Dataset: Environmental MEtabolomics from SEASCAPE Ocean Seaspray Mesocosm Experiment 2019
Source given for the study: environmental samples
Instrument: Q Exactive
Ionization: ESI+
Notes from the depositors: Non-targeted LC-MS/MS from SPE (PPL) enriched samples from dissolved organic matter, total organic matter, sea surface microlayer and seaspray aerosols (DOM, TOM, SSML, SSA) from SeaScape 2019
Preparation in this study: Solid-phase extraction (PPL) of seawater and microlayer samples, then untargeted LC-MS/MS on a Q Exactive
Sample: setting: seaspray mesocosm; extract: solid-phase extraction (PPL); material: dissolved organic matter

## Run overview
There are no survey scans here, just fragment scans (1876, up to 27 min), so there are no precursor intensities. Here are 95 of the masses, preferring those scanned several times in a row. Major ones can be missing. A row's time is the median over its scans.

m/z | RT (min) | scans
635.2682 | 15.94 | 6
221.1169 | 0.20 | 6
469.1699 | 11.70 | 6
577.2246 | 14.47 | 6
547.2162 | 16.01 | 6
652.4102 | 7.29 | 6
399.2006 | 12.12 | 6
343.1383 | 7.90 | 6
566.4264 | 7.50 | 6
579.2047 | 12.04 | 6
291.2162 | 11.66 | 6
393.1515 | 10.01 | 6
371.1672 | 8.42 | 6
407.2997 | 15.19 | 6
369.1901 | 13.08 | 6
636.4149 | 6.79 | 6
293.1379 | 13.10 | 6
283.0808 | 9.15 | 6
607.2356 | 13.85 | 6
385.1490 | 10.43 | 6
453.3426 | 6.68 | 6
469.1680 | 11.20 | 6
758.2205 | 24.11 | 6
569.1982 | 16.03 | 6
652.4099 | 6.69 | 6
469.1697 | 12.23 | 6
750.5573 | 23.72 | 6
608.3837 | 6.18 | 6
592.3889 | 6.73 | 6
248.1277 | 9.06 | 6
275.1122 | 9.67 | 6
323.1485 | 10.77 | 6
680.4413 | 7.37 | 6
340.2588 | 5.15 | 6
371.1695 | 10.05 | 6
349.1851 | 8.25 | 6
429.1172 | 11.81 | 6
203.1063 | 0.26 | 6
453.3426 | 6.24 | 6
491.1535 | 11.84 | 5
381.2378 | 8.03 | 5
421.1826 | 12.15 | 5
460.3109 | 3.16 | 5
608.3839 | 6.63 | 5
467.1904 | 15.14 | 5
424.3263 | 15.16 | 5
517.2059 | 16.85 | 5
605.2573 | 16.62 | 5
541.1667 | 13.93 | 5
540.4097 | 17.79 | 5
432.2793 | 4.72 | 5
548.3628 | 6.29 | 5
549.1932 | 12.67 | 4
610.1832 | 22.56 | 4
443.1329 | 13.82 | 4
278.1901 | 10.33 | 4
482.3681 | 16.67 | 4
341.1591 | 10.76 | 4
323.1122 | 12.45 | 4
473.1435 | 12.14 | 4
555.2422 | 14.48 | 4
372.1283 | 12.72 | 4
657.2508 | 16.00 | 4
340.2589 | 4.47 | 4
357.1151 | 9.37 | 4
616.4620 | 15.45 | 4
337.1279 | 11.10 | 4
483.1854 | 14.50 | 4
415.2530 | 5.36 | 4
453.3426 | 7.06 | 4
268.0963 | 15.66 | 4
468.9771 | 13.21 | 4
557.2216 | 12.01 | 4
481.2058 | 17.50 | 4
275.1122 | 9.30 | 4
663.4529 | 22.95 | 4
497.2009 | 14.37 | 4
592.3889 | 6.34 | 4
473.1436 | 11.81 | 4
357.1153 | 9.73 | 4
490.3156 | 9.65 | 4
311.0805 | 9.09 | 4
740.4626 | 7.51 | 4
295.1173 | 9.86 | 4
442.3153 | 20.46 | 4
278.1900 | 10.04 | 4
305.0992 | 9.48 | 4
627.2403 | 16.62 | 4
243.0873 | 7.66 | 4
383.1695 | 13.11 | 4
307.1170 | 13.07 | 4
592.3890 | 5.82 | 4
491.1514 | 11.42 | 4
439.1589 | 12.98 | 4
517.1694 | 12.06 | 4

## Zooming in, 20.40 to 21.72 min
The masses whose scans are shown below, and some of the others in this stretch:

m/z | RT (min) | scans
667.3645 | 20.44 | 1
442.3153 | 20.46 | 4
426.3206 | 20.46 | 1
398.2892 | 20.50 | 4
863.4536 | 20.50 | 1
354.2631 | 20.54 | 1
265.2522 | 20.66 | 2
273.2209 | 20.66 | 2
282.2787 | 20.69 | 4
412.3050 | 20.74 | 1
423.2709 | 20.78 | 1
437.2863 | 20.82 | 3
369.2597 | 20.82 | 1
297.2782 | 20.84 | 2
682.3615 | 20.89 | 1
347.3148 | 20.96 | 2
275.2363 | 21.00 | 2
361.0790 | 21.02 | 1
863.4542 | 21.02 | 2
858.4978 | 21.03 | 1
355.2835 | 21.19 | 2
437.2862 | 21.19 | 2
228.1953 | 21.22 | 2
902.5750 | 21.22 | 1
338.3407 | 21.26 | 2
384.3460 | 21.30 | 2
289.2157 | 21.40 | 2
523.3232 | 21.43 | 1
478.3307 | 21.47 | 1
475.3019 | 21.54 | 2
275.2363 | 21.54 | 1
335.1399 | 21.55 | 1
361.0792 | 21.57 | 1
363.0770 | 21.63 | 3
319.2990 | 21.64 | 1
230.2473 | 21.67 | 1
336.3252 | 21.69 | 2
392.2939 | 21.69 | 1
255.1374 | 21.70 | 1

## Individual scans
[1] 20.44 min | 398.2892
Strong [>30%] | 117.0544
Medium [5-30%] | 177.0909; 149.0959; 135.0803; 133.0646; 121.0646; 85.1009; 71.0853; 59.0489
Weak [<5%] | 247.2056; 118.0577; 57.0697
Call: Tentatively methyl 2-[2-[2-(4-nonylphenoxy)ethoxy]ethoxy]acetate, CCCCCCCCCc1ccc(OCCOCCOCC(=O)OC)cc1 or a related isomer (C22H36O5, [M+NH4]+).
Peak formulas, by exact mass: 57.0697 C4H9+ | 59.0489 C3H7O+ | 71.0853 C5H11+ | 85.1009 C6H13+ | 117.0544 C5H9O3+ | 121.0646 C8H9O+ | 133.0646 C9H9O+ | 135.0803 C9H11O+ | 149.0959 C10H13O+ | 177.0909 C11H13O2+ | 247.2056 C17H27O+ (C5H13NO4 lost)

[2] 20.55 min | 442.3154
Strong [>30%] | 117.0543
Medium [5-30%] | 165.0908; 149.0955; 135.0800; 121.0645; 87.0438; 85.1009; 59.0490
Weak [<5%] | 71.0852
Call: Tentatively CCCCCCCCCc1ccc(OCCOCCOCCOCC(=O)OC)cc1 or a related isomer (C24H40O6, [M+NH4]+). Likely class: Phenol ethers.
Peak formulas, by exact mass: 59.0490 C3H7O+ | 71.0852 C5H11+ | 85.1009 C6H13+ | 87.0438 C4H7O2+ | 117.0543 C5H9O3+ | 121.0645 C8H9O+ | 135.0800 C9H11O+ | 149.0955 C10H13O+ | 165.0908 C10H13O2+
Candidates for C24H40O6 [M+NH4]+, with the chance of each: CCCCCCCCCc1ccc(OCCOCCOCCOCC(=O)OC)cc1: 0.43 | CCCCCCC(C)(C)c1ccc(OCCOCCOCCOCC(=O)OC)cc1 (in silico): 0.04 | not listed: 0.53

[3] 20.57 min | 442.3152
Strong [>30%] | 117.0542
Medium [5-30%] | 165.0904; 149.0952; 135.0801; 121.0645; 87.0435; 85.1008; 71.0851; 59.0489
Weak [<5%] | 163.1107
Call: Tentatively CCCCCCCCCc1ccc(OCCOCCOCCOCC(=O)OC)cc1 or a related isomer (C24H40O6, [M+NH4]+). Likely class: Phenol ethers.
Peak formulas, by exact mass: 59.0489 C3H7O+ | 71.0851 C5H11+ | 85.1008 C6H13+ | 87.0435 C4H7O2+ | 117.0542 C5H9O3+ | 121.0645 C8H9O+ | 135.0801 C9H11O+ | 149.0952 C10H13O+ | 163.1107 C11H15O+ | 165.0904 C10H13O2+
Candidates for C24H40O6 [M+NH4]+, with the chance of each: CCCCCCCCCc1ccc(OCCOCCOCCOCC(=O)OC)cc1: 0.43 | CCCCCCC(C)(C)c1ccc(OCCOCCOCCOCC(=O)OC)cc1 (in silico): 0.04 | not listed: 0.53

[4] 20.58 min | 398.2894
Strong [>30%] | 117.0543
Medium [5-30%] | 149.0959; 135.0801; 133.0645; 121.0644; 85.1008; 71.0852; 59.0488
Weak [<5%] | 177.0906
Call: Tentatively methyl 2-[2-[2-(4-nonylphenoxy)ethoxy]ethoxy]acetate, CCCCCCCCCc1ccc(OCCOCCOCC(=O)OC)cc1 or a related isomer (C22H36O5, [M+NH4]+).
Peak formulas, by exact mass: 59.0488 C3H7O+ | 71.0852 C5H11+ | 85.1008 C6H13+ | 117.0543 C5H9O3+ | 121.0644 C8H9O+ | 133.0645 C9H9O+ | 135.0801 C9H11O+ | 149.0959 C10H13O+ | 177.0906 C11H13O2+

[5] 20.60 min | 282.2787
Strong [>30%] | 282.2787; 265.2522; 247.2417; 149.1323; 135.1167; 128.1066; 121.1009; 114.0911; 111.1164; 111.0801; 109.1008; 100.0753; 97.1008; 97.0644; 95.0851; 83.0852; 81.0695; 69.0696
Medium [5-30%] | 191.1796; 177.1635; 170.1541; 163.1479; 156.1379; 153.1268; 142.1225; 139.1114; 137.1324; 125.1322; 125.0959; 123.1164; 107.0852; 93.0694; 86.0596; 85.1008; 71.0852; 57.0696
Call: Tentatively the lipid FA 18:1 amide (C18H35NO, [M+H]+).
Peak formulas, by exact mass: 57.0696 C4H9+ | 69.0696 C5H9+ | 71.0852 C5H11+ | 81.0695 C6H9+ | 83.0852 C6H11+ (C12H25NO lost) | 85.1008 C6H13+ (C12H23NO lost) | 86.0596 C4H8NO+ (C14H28 lost) | 93.0694 C7H9+ | 95.0851 C7H11+ (C11H25NO lost) | 97.0644 C6H9O+ (C12H27N lost) | 97.1008 C7H13+ (C11H23NO lost) | 100.0753 C5H10NO+ (C13H26 lost) | 107.0852 C8H11+ | 109.1008 C8H13+ (C10H23NO lost) | 111.0801 C7H11O+ (C11H25N lost) | 111.1164 C8H15+ (C10H21NO lost) | 114.0911 C6H12NO+ (C12H24 lost) | 121.1009 C9H13+ | 123.1164 C9H15+ (C9H21NO lost) | 125.0959 C8H13O+ (C10H23N lost) | 125.1322 C9H17+ (C9H19NO lost) | 128.1066 C7H14NO+ (C11H22 lost) | 135.1167 C10H15+ | 137.1324 C10H17+ (C8H19NO lost) | 139.1114 C9H15O+ (C9H21N lost) | 142.1225 C8H16NO+ (C10H20 lost) | 149.1323 C11H17+ | 153.1268 C10H17O+ (C8H19N lost) | 156.1379 C9H18NO+ (C9H18 lost) | 170.1541 C10H20NO+ (C8H16 lost) | 247.2417 C18H31+ (H2O + NH3 lost) | 265.2522 C18H33O+ (NH3 lost) | 282.2787 C18H36NO+ precursor

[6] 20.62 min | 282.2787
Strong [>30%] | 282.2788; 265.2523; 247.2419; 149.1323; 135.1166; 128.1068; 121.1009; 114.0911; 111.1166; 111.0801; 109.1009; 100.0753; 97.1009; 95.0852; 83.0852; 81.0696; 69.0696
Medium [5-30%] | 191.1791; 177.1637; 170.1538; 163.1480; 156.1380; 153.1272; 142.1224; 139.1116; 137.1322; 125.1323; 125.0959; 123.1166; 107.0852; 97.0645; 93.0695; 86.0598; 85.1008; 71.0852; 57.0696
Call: Tentatively the lipid FA 18:1 amide (C18H35NO, [M+H]+).
Peak formulas, by exact mass: 57.0696 C4H9+ | 69.0696 C5H9+ | 71.0852 C5H11+ | 81.0696 C6H9+ | 83.0852 C6H11+ (C12H25NO lost) | 85.1008 C6H13+ (C12H23NO lost) | 86.0598 C4H8NO+ (C14H28 lost) | 93.0695 C7H9+ | 95.0852 C7H11+ (C11H25NO lost) | 97.0645 C6H9O+ (C12H27N lost) | 97.1009 C7H13+ (C11H23NO lost) | 100.0753 C5H10NO+ (C13H26 lost) | 107.0852 C8H11+ | 109.1009 C8H13+ (C10H23NO lost) | 111.0801 C7H11O+ (C11H25N lost) | 111.1166 C8H15+ (C10H21NO lost) | 114.0911 C6H12NO+ (C12H24 lost) | 121.1009 C9H13+ | 123.1166 C9H15+ (C9H21NO lost) | 125.0959 C8H13O+ (C10H23N lost) | 125.1323 C9H17+ (C9H19NO lost) | 128.1068 C7H14NO+ (C11H22 lost) | 135.1166 C10H15+ | 137.1322 C10H17+ (C8H19NO lost) | 139.1116 C9H15O+ (C9H21N lost) | 142.1224 C8H16NO+ (C10H20 lost) | 149.1323 C11H17+ | 153.1272 C10H17O+ (C8H19N lost) | 156.1380 C9H18NO+ (C9H18 lost) | 170.1538 C10H20NO+ (C8H16 lost) | 247.2419 C18H31+ (H2O + NH3 lost) | 265.2523 C18H33O+ (NH3 lost) | 282.2788 C18H36NO+ precursor

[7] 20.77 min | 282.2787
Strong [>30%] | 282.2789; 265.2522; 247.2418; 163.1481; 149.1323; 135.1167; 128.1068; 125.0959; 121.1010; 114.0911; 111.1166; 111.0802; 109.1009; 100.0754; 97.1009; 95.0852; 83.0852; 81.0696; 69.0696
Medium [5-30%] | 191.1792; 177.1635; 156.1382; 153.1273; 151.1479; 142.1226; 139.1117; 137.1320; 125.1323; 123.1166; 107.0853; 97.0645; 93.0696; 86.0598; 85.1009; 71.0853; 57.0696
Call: Tentatively the lipid FA 18:1 amide (C18H35NO, [M+H]+).
Peak formulas, by exact mass: 57.0696 C4H9+ | 69.0696 C5H9+ | 71.0853 C5H11+ | 81.0696 C6H9+ | 83.0852 C6H11+ (C12H25NO lost) | 85.1009 C6H13+ (C12H23NO lost) | 86.0598 C4H8NO+ (C14H28 lost) | 93.0696 C7H9+ | 95.0852 C7H11+ (C11H25NO lost) | 97.0645 C6H9O+ (C12H27N lost) | 97.1009 C7H13+ (C11H23NO lost) | 100.0754 C5H10NO+ (C13H26 lost) | 107.0853 C8H11+ | 109.1009 C8H13+ (C10H23NO lost) | 111.0802 C7H11O+ (C11H25N lost) | 111.1166 C8H15+ (C10H21NO lost) | 114.0911 C6H12NO+ (C12H24 lost) | 121.1010 C9H13+ | 123.1166 C9H15+ (C9H21NO lost) | 125.0959 C8H13O+ (C10H23N lost) | 125.1323 C9H17+ (C9H19NO lost) | 128.1068 C7H14NO+ (C11H22 lost) | 135.1167 C10H15+ | 137.1320 C10H17+ (C8H19NO lost) | 139.1117 C9H15O+ (C9H21N lost) | 142.1226 C8H16NO+ (C10H20 lost) | 149.1323 C11H17+ | 151.1479 C11H19+ (C7H17NO lost) | 153.1273 C10H17O+ (C8H19N lost) | 156.1382 C9H18NO+ (C9H18 lost) | 247.2418 C18H31+ (H2O + NH3 lost) | 265.2522 C18H33O+ (NH3 lost) | 282.2789 C18H36NO+ precursor

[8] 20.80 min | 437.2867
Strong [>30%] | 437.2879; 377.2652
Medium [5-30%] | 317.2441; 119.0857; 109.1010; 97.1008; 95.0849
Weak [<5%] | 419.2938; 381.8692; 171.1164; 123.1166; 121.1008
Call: Tentative composition C23H42NaO6+.
Peak formulas, by exact mass: 95.0849 C7H11+ | 97.1008 C7H13+ | 109.1010 C8H13+ | 119.0857 C9H11+ | 121.1008 C9H13+ | 123.1166 C9H15+ | 171.1164 C13H15+ | 317.2441 C19H34NaO2+ (C4H8O4 lost) | 377.2652 C21H38NaO4+ (C2H4O2 lost) | 437.2879 C23H42NaO6+ precursor

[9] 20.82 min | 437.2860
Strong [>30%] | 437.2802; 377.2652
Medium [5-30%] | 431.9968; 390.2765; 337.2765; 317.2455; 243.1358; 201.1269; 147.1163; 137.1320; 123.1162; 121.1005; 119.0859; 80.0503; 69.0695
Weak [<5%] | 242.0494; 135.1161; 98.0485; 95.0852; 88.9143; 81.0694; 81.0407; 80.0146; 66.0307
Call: Tentative composition C23H42NaO6+. A better scan would help confirm this.
Peak formulas, by exact mass: 69.0695 C5H9+ | 81.0694 C6H9+ | 95.0852 C7H11+ | 119.0859 C9H11+ | 121.1005 C9H13+ | 123.1162 C9H15+ | 135.1161 C10H15+ | 137.1320 C10H17+ | 147.1163 C11H15+ | 201.1269 C14H17O+ | 377.2652 C21H38NaO4+ (C2H4O2 lost)

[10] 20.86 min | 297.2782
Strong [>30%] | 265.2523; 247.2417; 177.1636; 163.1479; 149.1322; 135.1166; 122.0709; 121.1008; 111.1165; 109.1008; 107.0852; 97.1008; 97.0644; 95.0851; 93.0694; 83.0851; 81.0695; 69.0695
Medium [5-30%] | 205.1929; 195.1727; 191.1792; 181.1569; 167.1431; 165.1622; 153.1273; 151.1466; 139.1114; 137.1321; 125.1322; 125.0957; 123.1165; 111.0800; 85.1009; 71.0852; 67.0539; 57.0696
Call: C19H37O2+; most likely C19H36O2 as [M+H]+. No structure assigned. Likely class: Fatty Acyls.
Peak formulas, by exact mass: 57.0696 C4H9+ | 67.0539 C5H7+ | 69.0695 C5H9+ | 71.0852 C5H11+ | 81.0695 C6H9+ | 83.0851 C6H11+ | 85.1009 C6H13+ | 93.0694 C7H9+ | 95.0851 C7H11+ | 97.0644 C6H9O+ | 97.1008 C7H13+ | 107.0852 C8H11+ | 109.1008 C8H13+ (C11H24O2 lost) | 111.0800 C7H11O+ (C12H26O lost) | 111.1165 C8H15+ (C11H22O2 lost) | 121.1008 C9H13+ | 123.1165 C9H15+ (C10H22O2 lost) | 125.0957 C8H13O+ (C11H24O lost) | 125.1322 C9H17+ (C10H20O2 lost) | 135.1166 C10H15+ | 137.1321 C10H17+ (C9H20O2 lost) | 139.1114 C9H15O+ (C10H22O lost) | 149.1322 C11H17+ | 153.1273 C10H17O+ (C9H20O lost) | 163.1479 C12H19+ | 167.1431 C11H19O+ (C8H18O lost) | 247.2417 C18H31+ | 265.2523 C18H33O+ (CH4O lost)

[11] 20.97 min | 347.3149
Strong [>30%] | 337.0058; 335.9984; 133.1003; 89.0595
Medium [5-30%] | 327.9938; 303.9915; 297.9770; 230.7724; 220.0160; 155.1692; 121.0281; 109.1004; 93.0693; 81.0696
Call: Ion formula C20H43O4+; adduct and structure open. A better scan would help confirm this.

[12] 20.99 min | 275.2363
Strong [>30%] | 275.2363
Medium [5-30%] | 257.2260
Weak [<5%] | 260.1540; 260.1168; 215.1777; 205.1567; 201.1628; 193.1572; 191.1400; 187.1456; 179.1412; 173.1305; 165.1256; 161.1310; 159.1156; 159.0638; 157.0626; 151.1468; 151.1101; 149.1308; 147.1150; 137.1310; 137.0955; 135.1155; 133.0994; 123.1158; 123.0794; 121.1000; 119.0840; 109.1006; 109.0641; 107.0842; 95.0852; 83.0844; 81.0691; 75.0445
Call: Ion formula C19H31O+; adduct and structure open. A better scan would help confirm this.
Peak formulas, by exact mass: 81.0691 C6H9+ (C13H22O lost) | 83.0844 C6H11+ (C13H20O lost) | 95.0852 C7H11+ (C12H20O lost) | 109.0641 C7H9O+ (C12H22 lost) | 109.1006 C8H13+ (C11H18O lost) | 121.1000 C9H13+ (C10H18O lost) | 123.0794 C8H11O+ (C11H20 lost) | 123.1158 C9H15+ (C10H16O lost) | 135.1155 C10H15+ (C9H16O lost) | 137.0955 C9H13O+ (C10H18 lost) | 151.1468 C11H19+ (C8H12O lost) | 159.1156 C12H15+ (C7H16O lost) | 201.1628 C15H21+ (C4H10O lost) | 257.2260 C19H29+ (H2O lost) | 275.2363 C19H31O+ precursor
Candidates for C19H30O [M+H]+, with the chance of each: Androstenol, CC12C=CCC1C1CCC3CC(O)CCC3(C)C1CC2: 0.42 | CC1CCC2C(CCC3C2CCC2(C)C(=O)CCC32)C1: 0.11 | CC12CCCC1C1CCC3CC(=O)CCC3(C)C1CC2: 0.06 | (5alpha)-androstan-17-one, CC12CCC3C(CCC4CCCCC43C)C1CCC2=O: 0.04 | not listed: 0.37

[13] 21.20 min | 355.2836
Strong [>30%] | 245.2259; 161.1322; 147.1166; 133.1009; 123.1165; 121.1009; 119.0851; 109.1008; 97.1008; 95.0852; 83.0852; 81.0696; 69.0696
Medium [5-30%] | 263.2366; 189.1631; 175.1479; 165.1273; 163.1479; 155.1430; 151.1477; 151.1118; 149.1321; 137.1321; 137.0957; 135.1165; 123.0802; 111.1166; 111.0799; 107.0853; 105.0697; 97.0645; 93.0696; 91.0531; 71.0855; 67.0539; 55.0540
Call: C21H39O4+; most likely C21H38O4 as [M+H]+. No structure assigned.
Peak formulas, by exact mass: 55.0540 C4H7+ | 67.0539 C5H7+ | 69.0696 C5H9+ | 71.0855 C5H11+ | 81.0696 C6H9+ | 83.0852 C6H11+ | 91.0531 C7H7+ | 93.0696 C7H9+ | 95.0852 C7H11+ | 97.0645 C6H9O+ | 97.1008 C7H13+ | 105.0697 C8H9+ | 107.0853 C8H11+ | 109.1008 C8H13+ | 111.0799 C7H11O+ | 111.1166 C8H15+ | 119.0851 C9H11+ | 121.1009 C9H13+ | 123.0802 C8H11O+ | 123.1165 C9H15+ | 133.1009 C10H13+ | 135.1165 C10H15+ | 137.0957 C9H13O+ | 137.1321 C10H17+ | 147.1166 C11H15+ | 149.1321 C11H17+ | 151.1118 C10H15O+ | 151.1477 C11H19+ | 155.1430 C10H19O+ | 161.1322 C12H17+ | 163.1479 C12H19+ (C9H20O4 lost) | 165.1273 C11H17O+ (C10H22O3 lost) | 175.1479 C13H19+ | 189.1631 C14H21+ | 245.2259 C18H29+ | 263.2366 C18H31O+ (C3H8O3 lost)

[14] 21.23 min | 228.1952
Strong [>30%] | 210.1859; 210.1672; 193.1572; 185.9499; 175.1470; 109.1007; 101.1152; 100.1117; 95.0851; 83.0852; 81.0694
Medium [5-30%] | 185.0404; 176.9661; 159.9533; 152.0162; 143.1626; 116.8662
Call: Ion formula C13H26NO2+; adduct and structure open. A better scan would help confirm this.

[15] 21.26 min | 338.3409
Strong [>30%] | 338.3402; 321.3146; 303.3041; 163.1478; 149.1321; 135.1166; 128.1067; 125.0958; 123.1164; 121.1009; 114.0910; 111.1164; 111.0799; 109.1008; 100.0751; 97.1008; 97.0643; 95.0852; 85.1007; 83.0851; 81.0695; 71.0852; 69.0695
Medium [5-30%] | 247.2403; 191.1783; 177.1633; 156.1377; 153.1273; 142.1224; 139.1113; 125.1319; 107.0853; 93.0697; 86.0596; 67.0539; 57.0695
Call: C22H44NO+; most likely C22H43NO as [M+H]+. No structure assigned. Likely class: Fatty Acyls.
Peak formulas, by exact mass: 57.0695 C4H9+ | 67.0539 C5H7+ | 69.0695 C5H9+ | 71.0852 C5H11+ | 81.0695 C6H9+ | 83.0851 C6H11+ | 85.1007 C6H13+ | 86.0596 C4H8NO+ | 93.0697 C7H9+ | 95.0852 C7H11+ | 97.0643 C6H9O+ | 97.1008 C7H13+ | 100.0751 C5H10NO+ | 107.0853 C8H11+ | 109.1008 C8H13+ | 111.0799 C7H11O+ | 111.1164 C8H15+ | 114.0910 C6H12NO+ | 121.1009 C9H13+ | 123.1164 C9H15+ | 125.0958 C8H13O+ | 125.1319 C9H17+ | 128.1067 C7H14NO+ | 135.1166 C10H15+ | 139.1113 C9H15O+ (C13H29N lost) | 142.1224 C8H16NO+ (C14H28 lost) | 149.1321 C11H17+ | 153.1273 C10H17O+ (C12H27N lost) | 156.1377 C9H18NO+ (C13H26 lost) | 163.1478 C12H19+ | 177.1633 C13H21+ | 303.3041 C22H39+ (H2O + NH3 lost) | 321.3146 C22H41O+ (NH3 lost) | 338.3402 C22H44NO+ precursor

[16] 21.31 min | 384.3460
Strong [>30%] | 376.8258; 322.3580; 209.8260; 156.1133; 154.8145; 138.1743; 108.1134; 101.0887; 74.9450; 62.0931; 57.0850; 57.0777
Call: Ion formula C23H46NO3+; adduct and structure open. A better scan would help confirm this.

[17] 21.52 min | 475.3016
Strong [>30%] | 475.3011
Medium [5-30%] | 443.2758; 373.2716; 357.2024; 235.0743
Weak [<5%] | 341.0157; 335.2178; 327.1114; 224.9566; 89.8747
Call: C26H44NaO6+; most likely C26H44O6 as [M+Na]+. No structure assigned.
Peak formulas, by exact mass: 335.2178 C18H32NaO4+ (C8H12O2 lost) | 357.2024 C20H30NaO4+ (C6H14O2 lost) | 373.2716 C22H38NaO3+ (C4H6O3 lost) | 443.2758 C25H40NaO5+ (CH4O lost) | 475.3011 C26H44NaO6+ precursor

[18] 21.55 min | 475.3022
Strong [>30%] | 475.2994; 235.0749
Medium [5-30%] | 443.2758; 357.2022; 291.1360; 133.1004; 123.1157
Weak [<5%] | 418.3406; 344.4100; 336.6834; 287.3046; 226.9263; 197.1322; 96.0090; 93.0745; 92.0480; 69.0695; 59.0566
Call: Tentative composition C26H44NaO6+.

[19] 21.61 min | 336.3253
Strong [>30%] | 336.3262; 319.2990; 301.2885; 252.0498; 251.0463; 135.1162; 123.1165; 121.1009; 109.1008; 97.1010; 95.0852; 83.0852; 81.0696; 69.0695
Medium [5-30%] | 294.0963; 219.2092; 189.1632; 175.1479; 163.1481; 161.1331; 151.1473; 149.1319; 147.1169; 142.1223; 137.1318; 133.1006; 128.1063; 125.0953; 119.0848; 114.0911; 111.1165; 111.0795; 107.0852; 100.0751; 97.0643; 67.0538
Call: C22H42NO+; most likely C22H41NO as [M+H]+. No structure assigned.
Peak formulas, by exact mass: 67.0538 C5H7+ | 69.0695 C5H9+ | 81.0696 C6H9+ | 83.0852 C6H11+ | 95.0852 C7H11+ | 97.0643 C6H9O+ | 97.1010 C7H13+ | 100.0751 C5H10NO+ | 107.0852 C8H11+ | 109.1008 C8H13+ | 111.0795 C7H11O+ | 111.1165 C8H15+ | 114.0911 C6H12NO+ | 119.0848 C9H11+ | 121.1009 C9H13+ | 123.1165 C9H15+ | 125.0953 C8H13O+ | 128.1063 C7H14NO+ | 133.1006 C10H13+ | 135.1162 C10H15+ | 137.1318 C10H17+ (C12H25NO lost) | 142.1223 C8H16NO+ (C14H26 lost) | 147.1169 C11H15+ | 149.1319 C11H17+ (C11H25NO lost) | 151.1473 C11H19+ (C11H23NO lost) | 161.1331 C12H17+ | 163.1481 C12H19+ (C10H23NO lost) | 175.1479 C13H19+ | 301.2885 C22H37+ (H2O + NH3 lost) | 319.2990 C22H39O+ (NH3 lost) | 336.3262 C22H42NO+ precursor

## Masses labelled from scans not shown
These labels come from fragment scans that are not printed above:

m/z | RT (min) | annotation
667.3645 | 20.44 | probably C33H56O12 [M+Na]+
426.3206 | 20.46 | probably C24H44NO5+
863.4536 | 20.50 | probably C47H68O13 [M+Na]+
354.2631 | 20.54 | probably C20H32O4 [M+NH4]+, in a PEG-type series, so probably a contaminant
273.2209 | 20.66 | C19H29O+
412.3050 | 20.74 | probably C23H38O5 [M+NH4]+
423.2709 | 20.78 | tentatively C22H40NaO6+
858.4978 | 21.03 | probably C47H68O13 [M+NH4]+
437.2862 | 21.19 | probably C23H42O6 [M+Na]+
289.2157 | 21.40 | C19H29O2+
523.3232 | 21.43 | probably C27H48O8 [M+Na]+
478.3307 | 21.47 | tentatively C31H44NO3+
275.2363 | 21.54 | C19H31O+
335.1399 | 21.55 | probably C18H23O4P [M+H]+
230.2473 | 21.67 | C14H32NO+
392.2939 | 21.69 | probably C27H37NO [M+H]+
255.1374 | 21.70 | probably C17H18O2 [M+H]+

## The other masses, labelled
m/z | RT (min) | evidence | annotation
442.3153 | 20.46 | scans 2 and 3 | tentatively CCCCCCCCCc1ccc(OCCOCCOCCOCC(=O)OC)cc1 or an isomer, C24H40O6 [M+NH4]+, usually a lab contaminant
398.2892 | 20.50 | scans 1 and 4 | tentatively methyl 2-[2-[2-(4-nonylphenoxy)ethoxy]ethoxy]acetate or an isomer, C22H36O5 [M+NH4]+, usually a lab contaminant
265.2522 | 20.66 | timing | probably [M+H-NH3]+ of the molecule that gives 282.2787 (tentatively FA 18:1 amide), usually a lab contaminant
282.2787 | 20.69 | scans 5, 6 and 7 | tentatively FA 18:1 amide, C18H35NO [M+H]+, usually a lab contaminant
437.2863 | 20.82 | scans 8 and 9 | tentatively C23H42NaO6+
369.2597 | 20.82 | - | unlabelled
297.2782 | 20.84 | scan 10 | probably C19H36O2 [M+H]+
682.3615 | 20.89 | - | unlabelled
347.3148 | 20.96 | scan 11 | probably C20H43O4+
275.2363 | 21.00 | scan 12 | probably C19H31O+
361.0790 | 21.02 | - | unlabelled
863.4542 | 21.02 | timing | probably [M+Na]+ of the molecule that gives 858.4978 (C47H68O13)
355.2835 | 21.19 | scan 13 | probably C21H38O4 [M+H]+
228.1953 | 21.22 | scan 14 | probably C13H26NO2+
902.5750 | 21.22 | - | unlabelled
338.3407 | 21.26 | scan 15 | probably C22H43NO [M+H]+
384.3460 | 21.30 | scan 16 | probably C23H46NO3+
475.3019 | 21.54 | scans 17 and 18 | probably C26H44O6 [M+Na]+
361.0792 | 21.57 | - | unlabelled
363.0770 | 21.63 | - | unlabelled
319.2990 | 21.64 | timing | probably [M+H-NH3]+ of the molecule that gives 336.3252 (C22H41NO)
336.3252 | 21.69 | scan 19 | probably C22H41NO [M+H]+

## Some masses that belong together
- At 20.69 min, 2 masses probably come from one molecule, tentatively FA 18:1 amide (C18H35NO), usually a lab contaminant: 282.2787 [M+H]+ and 265.2522 [M+H-NH3]+.
- At 21.03 min, 2 masses probably come from one molecule, C47H68O13: 858.4978 [M+NH4]+ and 863.4542 [M+Na]+.
- At 21.69 min, 2 masses probably come from one molecule, C22H41NO: 336.3252 [M+H]+ and 319.2990 [M+H-NH3]+.